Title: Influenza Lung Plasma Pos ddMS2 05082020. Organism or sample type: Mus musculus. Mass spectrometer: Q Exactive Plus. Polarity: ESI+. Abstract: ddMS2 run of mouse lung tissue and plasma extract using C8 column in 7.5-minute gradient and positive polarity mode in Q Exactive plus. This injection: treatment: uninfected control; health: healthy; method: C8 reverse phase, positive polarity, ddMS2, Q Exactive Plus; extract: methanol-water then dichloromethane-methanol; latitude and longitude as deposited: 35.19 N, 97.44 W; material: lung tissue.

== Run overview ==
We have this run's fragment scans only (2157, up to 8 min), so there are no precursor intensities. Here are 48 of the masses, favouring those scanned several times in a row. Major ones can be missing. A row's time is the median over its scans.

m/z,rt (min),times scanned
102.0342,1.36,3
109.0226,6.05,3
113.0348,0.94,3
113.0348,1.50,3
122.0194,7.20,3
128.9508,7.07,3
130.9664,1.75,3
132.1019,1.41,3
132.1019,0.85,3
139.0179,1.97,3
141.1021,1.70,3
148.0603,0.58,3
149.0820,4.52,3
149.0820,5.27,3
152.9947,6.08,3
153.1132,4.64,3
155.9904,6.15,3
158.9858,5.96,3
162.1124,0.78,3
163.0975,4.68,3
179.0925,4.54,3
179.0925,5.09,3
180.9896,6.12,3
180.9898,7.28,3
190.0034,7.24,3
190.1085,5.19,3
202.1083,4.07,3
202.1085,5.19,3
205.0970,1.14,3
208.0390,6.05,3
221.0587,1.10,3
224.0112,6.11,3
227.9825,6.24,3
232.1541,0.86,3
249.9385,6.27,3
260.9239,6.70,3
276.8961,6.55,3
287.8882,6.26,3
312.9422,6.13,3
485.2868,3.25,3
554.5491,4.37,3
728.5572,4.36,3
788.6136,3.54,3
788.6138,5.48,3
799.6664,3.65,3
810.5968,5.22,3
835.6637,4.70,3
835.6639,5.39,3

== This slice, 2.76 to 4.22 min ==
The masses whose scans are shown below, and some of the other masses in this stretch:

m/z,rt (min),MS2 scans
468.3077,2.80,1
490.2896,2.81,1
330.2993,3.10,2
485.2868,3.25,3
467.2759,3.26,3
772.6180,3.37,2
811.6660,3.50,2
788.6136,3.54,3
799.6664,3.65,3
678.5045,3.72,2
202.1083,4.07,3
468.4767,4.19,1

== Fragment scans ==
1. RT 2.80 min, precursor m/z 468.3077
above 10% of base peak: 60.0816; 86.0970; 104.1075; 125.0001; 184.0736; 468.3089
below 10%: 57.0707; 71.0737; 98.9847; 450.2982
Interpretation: Fragments are those of a lysophosphatidylcholine. Mass fits LPC 14:0, C22H46NO7P, as [M+H]+.
Peak formulas, by exact mass: 468.3089 = C22H47NO7P+ (precursor); 450.2982 = C22H45NO6P+ (loss of H2O); 184.0736 = C5H15NO4P+; 125.0001 = C2H6O4P+; 104.1075 = C5H14NO+; 86.0970 = C5H12N+; 60.0816 = C3H10N+

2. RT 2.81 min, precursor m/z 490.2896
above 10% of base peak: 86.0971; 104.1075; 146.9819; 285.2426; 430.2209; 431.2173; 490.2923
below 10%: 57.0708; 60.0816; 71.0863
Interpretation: Comes out with scan 1, and the two masses fit one molecule, C22H46NO7P, as [M+H]+ there and [M+Na]+ here. [M+Na]+ of LPC 14:0, C22H46NO7P; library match, given at the level the spectrum supports. Branching and the place of the chain on the backbone are not determined. (lysophosphatidylcholine).
Peak formulas, by exact mass: 490.2923 = C22H46NNaO7P+ (precursor); 431.2173 = C19H37NaO7P+ (loss of C3H9N); 285.2426 = C17H33O3+; 146.9819 = C2H5NaO4P+; 104.1075 = C5H14NO+; 86.0971 = C5H12N+

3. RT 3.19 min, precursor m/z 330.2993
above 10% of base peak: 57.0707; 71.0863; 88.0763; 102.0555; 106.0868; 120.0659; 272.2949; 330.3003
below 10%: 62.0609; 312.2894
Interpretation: The ion is C19H40NO3+. Likely class: Fatty Acyls.
Peak formulas, by exact mass: 330.3003 = C19H40NO3+ (precursor); 272.2949 = C17H38NO+ (loss of C2H2O2); 120.0659 = C4H10NO3+; 106.0868 = C4H12NO2+; 102.0555 = C4H8NO2+; 88.0763 = C4H10NO+; 71.0863 = C5H11+; 62.0609 = C2H8NO+; 57.0707 = C4H9+

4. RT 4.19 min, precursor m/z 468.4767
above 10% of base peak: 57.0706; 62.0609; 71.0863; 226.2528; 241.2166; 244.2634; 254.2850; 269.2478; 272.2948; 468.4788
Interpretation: Ion formula probably C30H62NO2+.
Peak formulas, by exact mass: 468.4788 = C30H62NO2+ (precursor); 272.2948 = C17H38NO+ (loss of C13H24O); 269.2478 = C17H33O2+ (loss of C13H29N); 254.2850 = C17H36N+; 244.2634 = C15H34NO+; 241.2166 = C15H29O2+; 226.2528 = C15H32N+; 71.0863 = C5H11+; 62.0609 = C2H8NO+; 57.0706 = C4H9+
Structure candidates for C30H61NO2 [M+H]+, most likely first: NAE 28:0, CCCCCCCCCCCCCCCCCCCCCCCCCCCC(=O)NCCO: 0.18; something else: 0.82

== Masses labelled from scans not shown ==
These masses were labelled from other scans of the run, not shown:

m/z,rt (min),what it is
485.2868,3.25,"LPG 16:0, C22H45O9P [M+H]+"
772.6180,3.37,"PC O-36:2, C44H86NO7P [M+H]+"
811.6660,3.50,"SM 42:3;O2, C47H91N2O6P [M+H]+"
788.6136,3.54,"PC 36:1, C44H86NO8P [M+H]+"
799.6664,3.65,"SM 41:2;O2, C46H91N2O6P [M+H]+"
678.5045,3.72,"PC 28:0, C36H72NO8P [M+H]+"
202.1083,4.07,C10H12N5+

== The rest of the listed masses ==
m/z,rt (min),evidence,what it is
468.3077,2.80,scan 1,"LPC 14:0, C22H46NO7P [M+H]+"
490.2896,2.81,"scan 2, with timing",probably [M+Na]+ of the molecule that gives 468.3077 (LPC 14:0)
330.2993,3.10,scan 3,C19H40NO3+
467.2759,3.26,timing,probably [M+H-H2O]+ of the molecule that gives 485.2868 (LPG 16:0)
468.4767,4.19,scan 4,tentatively C30H62NO2+

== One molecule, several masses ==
- At 2.80 min, 2 masses probably come from one molecule, LPC 14:0 (C22H46NO7P): 468.3077 [M+H]+ and 490.2896 [M+Na]+.
- At 3.25 min, 2 masses probably come from one molecule, LPG 16:0 (C22H45O9P): 485.2868 [M+H]+ and 467.2759 [M+H-H2O]+.